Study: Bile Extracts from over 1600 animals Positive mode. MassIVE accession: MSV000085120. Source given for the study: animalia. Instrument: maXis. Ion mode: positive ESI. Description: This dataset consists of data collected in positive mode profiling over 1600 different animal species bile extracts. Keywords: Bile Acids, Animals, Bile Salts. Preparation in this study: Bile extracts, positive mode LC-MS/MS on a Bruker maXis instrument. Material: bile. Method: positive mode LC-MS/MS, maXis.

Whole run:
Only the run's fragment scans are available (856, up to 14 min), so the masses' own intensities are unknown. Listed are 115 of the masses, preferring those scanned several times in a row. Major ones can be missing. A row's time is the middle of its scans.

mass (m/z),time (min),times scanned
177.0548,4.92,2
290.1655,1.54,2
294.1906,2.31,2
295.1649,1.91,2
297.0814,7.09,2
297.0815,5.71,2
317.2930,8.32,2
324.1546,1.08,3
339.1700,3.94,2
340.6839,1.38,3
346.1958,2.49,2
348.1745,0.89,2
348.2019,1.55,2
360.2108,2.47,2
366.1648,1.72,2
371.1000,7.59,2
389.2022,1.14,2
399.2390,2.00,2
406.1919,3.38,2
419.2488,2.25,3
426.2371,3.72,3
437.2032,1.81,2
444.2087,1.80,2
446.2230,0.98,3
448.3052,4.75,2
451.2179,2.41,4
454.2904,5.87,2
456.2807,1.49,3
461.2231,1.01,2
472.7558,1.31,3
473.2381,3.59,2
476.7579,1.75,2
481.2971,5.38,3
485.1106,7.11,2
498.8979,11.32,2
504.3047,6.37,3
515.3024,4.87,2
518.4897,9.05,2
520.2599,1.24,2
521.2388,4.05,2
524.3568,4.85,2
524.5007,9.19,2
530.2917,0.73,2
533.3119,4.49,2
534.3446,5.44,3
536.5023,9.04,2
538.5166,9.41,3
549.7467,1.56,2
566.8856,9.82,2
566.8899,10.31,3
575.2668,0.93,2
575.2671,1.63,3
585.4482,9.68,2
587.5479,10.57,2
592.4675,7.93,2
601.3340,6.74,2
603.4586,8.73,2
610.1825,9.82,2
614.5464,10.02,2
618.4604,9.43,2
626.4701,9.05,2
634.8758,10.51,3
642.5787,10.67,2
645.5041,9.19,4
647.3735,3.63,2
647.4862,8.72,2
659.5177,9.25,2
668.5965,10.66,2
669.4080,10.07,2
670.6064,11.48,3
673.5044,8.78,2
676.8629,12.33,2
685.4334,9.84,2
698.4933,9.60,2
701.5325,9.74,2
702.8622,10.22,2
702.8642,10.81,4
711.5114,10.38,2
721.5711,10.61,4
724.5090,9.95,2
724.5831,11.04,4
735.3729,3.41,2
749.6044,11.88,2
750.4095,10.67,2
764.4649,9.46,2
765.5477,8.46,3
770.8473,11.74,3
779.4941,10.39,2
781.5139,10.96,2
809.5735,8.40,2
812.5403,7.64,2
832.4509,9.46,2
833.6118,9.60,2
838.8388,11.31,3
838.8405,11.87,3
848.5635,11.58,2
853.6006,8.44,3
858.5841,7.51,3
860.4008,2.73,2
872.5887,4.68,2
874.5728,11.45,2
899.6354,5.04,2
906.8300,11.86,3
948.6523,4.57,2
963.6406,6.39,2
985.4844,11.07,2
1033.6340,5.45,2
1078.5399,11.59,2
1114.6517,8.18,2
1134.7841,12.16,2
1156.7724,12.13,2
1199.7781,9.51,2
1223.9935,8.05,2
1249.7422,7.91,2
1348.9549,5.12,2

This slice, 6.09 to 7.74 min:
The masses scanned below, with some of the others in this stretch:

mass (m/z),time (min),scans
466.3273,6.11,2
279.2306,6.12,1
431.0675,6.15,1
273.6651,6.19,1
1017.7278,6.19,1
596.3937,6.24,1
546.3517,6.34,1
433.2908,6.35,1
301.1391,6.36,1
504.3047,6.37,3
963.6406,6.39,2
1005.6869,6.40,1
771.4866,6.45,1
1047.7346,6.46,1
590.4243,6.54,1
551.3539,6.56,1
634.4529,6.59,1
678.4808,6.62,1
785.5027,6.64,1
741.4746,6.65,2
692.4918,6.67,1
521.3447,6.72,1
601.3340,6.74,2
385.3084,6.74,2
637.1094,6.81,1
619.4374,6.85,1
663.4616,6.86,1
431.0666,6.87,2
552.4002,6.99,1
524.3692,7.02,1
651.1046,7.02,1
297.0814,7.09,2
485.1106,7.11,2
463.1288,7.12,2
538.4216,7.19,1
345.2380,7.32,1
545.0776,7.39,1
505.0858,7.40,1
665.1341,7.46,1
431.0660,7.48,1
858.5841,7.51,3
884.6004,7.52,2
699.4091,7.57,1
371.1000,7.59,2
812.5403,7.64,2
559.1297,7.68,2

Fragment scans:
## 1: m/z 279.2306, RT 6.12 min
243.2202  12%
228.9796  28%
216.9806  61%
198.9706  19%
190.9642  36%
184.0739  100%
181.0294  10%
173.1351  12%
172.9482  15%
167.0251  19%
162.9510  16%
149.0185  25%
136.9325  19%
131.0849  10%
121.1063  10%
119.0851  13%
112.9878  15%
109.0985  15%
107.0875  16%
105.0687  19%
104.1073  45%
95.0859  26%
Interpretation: Small ions: 119.0851 C9H11+, 95.0859 C7H11+. Formula: undetermined. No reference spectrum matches.

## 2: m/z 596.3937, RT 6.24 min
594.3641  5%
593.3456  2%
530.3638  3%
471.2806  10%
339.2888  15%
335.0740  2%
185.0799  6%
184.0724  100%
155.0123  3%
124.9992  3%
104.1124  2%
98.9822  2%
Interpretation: A weak lead: PC 21:0;O, C29H58NO9P, [M+H]+.
Assigned peaks:
- 184.0724 = C5H15NO4P+
- 185.0799 = C9H13O4+
- 339.2888 = C21H39O3+

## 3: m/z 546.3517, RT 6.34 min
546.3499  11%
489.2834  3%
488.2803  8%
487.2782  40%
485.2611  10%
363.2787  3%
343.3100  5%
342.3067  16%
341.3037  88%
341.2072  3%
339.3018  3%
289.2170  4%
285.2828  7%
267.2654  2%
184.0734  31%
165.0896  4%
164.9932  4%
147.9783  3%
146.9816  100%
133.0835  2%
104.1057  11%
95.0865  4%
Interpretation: Ion formula C26H54NNaO7P+; adduct and structure open. Class: Glycerophospholipids.
Assigned peaks:
- 95.0865 = C7H11+
- 104.1057 = C5H14NO+
- 146.9816 = C2H5NaO4P+
- 341.3037 = C21H41O3+
- 487.2782 = C23H45NaO7P+ loss of C3H9N
- 546.3499 = C26H54NNaO7P+ (precursor)

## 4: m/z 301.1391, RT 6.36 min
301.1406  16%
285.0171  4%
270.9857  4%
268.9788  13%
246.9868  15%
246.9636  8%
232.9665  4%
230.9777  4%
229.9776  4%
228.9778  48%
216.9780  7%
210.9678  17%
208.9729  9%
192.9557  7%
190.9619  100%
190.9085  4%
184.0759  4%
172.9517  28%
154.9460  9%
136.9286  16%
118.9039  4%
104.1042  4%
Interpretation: Tentative composition C16H22NaO4+. Another ion of the same compound would help confirm this. Much of the strong signal is not assigned to this ion.

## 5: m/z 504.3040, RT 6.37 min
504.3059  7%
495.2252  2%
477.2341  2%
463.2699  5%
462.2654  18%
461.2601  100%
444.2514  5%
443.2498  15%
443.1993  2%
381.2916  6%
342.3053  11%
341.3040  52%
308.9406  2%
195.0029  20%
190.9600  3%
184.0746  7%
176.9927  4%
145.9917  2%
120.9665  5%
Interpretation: [M+Na]+ of C23H48NO7P. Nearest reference: LPE 18:0; the fit is partial. Compound class: lysophosphatidylethanolamine.
Assigned peaks:
- 176.9927 = C3H7NaO5P+
- 195.0029 = C3H9NaO6P+
- 341.3040 = C21H41O3+
- 443.2498 = C21H41NaO6P+ loss of C2H7NO
- 461.2601 = C21H43NaO7P+ loss of C2H5N
- 504.3059 = C23H48NNaO7P+ (precursor)

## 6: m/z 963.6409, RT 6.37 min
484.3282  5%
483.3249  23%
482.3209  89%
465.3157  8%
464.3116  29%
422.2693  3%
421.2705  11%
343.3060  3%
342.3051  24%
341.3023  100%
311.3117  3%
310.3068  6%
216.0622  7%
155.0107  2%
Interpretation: Appears at about the same time as scan 5, and together they fit one molecule, C23H48NO7P, as [M+Na]+ there and [2M+H]+ here. That would make the ion C46H97N2O14P2+.
Assigned peaks:
- 216.0622 = C5H15NO6P+
- 341.3023 = C21H41O3+

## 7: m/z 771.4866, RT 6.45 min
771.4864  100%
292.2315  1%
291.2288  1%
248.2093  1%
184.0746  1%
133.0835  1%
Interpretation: Probably PS 34:5, C40H68NO10P, as [M+NH4]+. A better scan would help confirm this.
Assigned peaks:
- 291.2288 = C14H31N2O4+
- 771.4864 = C40H72N2O10P+ (precursor)

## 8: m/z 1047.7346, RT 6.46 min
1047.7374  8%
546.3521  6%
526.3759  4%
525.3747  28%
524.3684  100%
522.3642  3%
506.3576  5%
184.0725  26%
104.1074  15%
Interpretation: Ion formula C52H109N2O14P2+; adduct and structure open. Much of the strong signal is not assigned to this ion.

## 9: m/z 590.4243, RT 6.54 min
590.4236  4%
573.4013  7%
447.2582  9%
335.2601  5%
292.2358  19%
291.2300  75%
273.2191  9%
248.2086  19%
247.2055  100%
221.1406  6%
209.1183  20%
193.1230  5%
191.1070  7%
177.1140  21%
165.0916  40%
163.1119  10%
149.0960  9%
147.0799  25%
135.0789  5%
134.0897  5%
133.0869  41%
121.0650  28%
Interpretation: Ion formula C31H60NO9+; adduct and structure open. Class: Benzene and substituted derivatives.
Assigned peaks:
- 121.0650 = C8H9O+
- 135.0789 = C9H11O+
- 147.0799 = C10H11O+
- 149.0960 = C10H13O+
- 163.1119 = C11H15O+
- 165.0916 = C10H13O2+
- 191.1070 = C12H15O2+
- 193.1230 = C12H17O2+
- 209.1183 = C12H17O3+
- 247.2055 = C17H27O+
- 273.2191 = C19H29O+
- 291.2300 = C19H31O2+
- 447.2582 = C22H39O9+
- 573.4013 = C31H57O9+ loss of NH3
- 590.4236 = C31H60NO9+ (precursor)

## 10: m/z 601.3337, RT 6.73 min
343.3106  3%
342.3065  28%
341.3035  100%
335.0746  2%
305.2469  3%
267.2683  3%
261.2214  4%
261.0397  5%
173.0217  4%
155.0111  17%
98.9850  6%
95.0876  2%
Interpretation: Probably LPI 18:0, C27H53O12P, as [M+H]+.
Assigned peaks:
- 98.9850 = H4O4P+
- 155.0111 = C3H8O5P+
- 261.0397 = C13H9O6+
- 261.2214 = C18H29O+
- 341.3035 = C21H41O3+

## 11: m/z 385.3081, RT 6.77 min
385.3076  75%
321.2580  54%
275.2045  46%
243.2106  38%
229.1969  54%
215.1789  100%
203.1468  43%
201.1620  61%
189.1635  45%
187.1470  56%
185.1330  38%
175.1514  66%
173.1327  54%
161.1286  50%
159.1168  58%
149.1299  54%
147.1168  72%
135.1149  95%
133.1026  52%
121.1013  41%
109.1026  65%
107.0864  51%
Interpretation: Ion formula C26H41O2+; adduct and structure open. Class: Steroids and steroid derivatives.
Assigned peaks:
- 107.0864 = C8H11+
- 121.1013 = C9H13+
- 147.1168 = C11H15+
- 159.1168 = C12H15+
- 173.1327 = C13H17+
- 185.1330 = C14H17+
- 187.1470 = C14H19+
- 189.1635 = C14H21+
- 201.1620 = C15H21+
- 215.1789 = C16H23+
- 243.2106 = C18H27+
- 321.2580 = C24H33+
- 385.3076 = C26H41O2+ (precursor)

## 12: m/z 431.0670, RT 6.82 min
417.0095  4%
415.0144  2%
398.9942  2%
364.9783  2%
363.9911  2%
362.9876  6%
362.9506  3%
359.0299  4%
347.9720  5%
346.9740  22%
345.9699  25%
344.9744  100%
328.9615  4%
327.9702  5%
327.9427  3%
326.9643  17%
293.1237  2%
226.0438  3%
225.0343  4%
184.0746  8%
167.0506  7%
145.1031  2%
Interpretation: Reads as inorganic or metal-containing ion.

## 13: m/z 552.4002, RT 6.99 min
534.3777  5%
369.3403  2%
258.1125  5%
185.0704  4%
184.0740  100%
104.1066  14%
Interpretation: Lipid: LPC 20:0 (C28H58NO7P, [M+H]+).
Assigned peaks:
- 104.1066 = C5H14NO+

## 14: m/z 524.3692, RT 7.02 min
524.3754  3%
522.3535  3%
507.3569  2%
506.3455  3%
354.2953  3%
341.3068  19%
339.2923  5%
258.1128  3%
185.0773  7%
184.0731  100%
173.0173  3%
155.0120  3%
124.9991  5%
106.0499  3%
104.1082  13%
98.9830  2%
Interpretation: Level 3: LPC 18:0 | C26H54NO7P | [M+H]+.
Assigned peaks:
- 104.1082 = C5H14NO+
- 124.9991 = C2H6O4P+
- 184.0731 = C5H15NO4P+
- 524.3754 = C26H55NO7P+ (precursor)

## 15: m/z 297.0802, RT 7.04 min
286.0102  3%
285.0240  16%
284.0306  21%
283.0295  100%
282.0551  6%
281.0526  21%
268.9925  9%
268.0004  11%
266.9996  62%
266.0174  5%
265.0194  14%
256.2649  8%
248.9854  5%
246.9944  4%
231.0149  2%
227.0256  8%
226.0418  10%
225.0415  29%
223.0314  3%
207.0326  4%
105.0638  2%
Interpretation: Reads as siloxane background ion. A better scan would help confirm this.

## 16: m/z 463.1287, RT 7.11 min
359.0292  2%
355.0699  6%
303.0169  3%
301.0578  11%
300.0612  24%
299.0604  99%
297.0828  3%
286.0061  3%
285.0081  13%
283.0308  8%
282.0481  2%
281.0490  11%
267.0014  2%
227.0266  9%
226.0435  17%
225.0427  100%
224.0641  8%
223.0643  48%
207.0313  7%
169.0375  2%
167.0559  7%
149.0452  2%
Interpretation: Formula: undetermined. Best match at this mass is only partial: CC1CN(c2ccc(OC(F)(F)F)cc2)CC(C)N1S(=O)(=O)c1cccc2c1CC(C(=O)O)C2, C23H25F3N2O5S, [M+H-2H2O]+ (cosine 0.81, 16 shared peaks).

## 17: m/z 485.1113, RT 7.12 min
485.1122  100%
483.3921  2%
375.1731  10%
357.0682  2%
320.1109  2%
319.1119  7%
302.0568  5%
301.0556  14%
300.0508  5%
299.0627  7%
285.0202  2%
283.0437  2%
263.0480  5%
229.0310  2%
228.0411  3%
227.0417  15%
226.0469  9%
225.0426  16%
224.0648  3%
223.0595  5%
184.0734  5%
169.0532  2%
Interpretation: Tentative composition C23H21F3N2NaO3S+. Another ion of the same compound would help confirm this.
Assigned peaks:
- 224.0648 = C10H10F3NNa+
- 285.0202 = C13H8F3O2S+
- 485.1122 = C23H21F3N2NaO3S+ (precursor)

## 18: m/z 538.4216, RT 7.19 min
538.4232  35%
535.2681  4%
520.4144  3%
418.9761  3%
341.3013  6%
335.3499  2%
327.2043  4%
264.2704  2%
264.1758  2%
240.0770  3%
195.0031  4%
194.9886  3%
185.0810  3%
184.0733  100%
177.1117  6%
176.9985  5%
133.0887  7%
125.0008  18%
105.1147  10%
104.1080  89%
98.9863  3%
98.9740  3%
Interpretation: A weak lead: LPC O-20:0, C28H60NO6P, [M+H]+.
Assigned peaks:
- 104.1080 = C5H14NO+
- 125.0008 = C2H6O4P+
- 184.0733 = C5H15NO4P+
- 538.4232 = C28H61NO6P+ (precursor)

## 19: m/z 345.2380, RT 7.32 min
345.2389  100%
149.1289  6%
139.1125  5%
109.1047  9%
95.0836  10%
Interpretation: Tentative composition C20H34NaO3+. Another ion of the same compound would help confirm this.
Assigned peaks:
- 139.1125 = C9H15O+
- 345.2389 = C20H34NaO3+ (precursor)

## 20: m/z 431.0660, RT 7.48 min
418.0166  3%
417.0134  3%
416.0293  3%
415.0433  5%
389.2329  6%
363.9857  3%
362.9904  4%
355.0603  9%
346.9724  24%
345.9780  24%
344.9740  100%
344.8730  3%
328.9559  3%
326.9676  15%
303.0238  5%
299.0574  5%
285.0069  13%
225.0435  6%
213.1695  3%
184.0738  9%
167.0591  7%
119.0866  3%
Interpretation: Reads as inorganic or metal-containing ion.

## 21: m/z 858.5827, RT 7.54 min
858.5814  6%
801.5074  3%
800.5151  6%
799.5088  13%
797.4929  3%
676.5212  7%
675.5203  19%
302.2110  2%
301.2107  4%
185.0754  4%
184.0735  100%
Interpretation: Tentative composition C48H84NNaO8P+. What was isolated is the M+2 isotope of that ion.

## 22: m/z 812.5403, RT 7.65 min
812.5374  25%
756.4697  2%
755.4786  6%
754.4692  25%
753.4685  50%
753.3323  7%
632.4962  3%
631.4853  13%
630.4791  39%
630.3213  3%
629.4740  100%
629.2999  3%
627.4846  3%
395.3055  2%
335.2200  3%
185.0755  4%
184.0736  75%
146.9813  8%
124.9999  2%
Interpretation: A weak lead: PC 34:2;O2, C42H80NO10P, [M+Na]+.
Assigned peaks:
- 146.9813 = C2H5NaO4P+
- 753.4685 = C39H71NaO10P+ loss of C3H9N
- 755.4786 = C39H73NaO10P+ loss of C3H7N
- 812.5374 = C42H80NNaO10P+ (precursor)

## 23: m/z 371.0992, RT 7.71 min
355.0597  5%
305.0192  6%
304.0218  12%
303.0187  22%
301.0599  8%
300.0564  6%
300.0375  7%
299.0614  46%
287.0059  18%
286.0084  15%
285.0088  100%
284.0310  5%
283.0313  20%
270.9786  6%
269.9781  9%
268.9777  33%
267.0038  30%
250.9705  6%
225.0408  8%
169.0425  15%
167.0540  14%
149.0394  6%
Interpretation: Reads as siloxane background ion.

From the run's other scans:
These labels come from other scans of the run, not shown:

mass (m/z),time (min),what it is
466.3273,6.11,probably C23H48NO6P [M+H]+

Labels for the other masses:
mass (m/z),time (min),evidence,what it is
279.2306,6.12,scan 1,no label
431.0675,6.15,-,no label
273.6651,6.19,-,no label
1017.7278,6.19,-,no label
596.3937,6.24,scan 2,"tentatively PC 21:0;O, C29H58NO9P [M+H]+"
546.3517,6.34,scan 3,C26H54NNaO7P+
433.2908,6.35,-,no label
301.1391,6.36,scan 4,tentatively C16H22NaO4+ (the spectrum may be mixed)
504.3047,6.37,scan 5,"tentatively LPE 18:0 or an isomer, C23H48NO7P [M+Na]+"
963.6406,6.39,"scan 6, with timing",probably [2M+H]+ of the molecule that gives 504.3047 (tentatively LPE 18:0 or an isomer)
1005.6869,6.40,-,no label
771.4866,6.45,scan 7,"likely PS 34:5, C40H68NO10P [M+NH4]+"
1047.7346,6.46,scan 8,probably C52H109N2O14P2+ (the spectrum may be mixed)
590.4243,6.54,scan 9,C31H60NO9+
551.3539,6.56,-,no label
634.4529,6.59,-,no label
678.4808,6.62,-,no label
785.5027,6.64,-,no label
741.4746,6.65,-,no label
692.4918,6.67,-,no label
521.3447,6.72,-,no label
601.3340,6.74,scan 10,"likely LPI 18:0, C27H53O12P [M+H]+"
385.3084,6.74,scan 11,C26H41O2+
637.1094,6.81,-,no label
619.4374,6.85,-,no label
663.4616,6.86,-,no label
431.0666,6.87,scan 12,probably an inorganic or metal-containing ion
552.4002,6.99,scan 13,"LPC 20:0, C28H58NO7P [M+H]+"
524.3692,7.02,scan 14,"LPC 18:0, C26H54NO7P [M+H]+"
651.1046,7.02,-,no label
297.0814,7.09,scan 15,probably a siloxane background ion
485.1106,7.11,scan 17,tentatively C23H21F3N2NaO3S+
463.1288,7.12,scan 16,no label
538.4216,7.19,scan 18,"tentatively LPC O-20:0, C28H60NO6P [M+H]+"
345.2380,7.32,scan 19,tentatively C20H34NaO3+
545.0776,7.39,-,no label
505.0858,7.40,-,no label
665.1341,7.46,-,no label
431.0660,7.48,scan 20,probably an inorganic or metal-containing ion
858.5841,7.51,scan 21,perhaps an isotope peak of C48H84NNaO8P+
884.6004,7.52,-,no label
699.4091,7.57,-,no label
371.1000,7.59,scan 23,probably a siloxane background ion
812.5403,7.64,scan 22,"tentatively PC 34:2;O2, C42H80NO10P [M+Na]+"
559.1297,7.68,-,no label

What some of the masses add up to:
- At 6.37 min, 2 masses probably come from one molecule, tentatively LPE 18:0 or an isomer (C23H48NO7P): 504.3047 [M+Na]+ and 963.6406 [2M+H]+.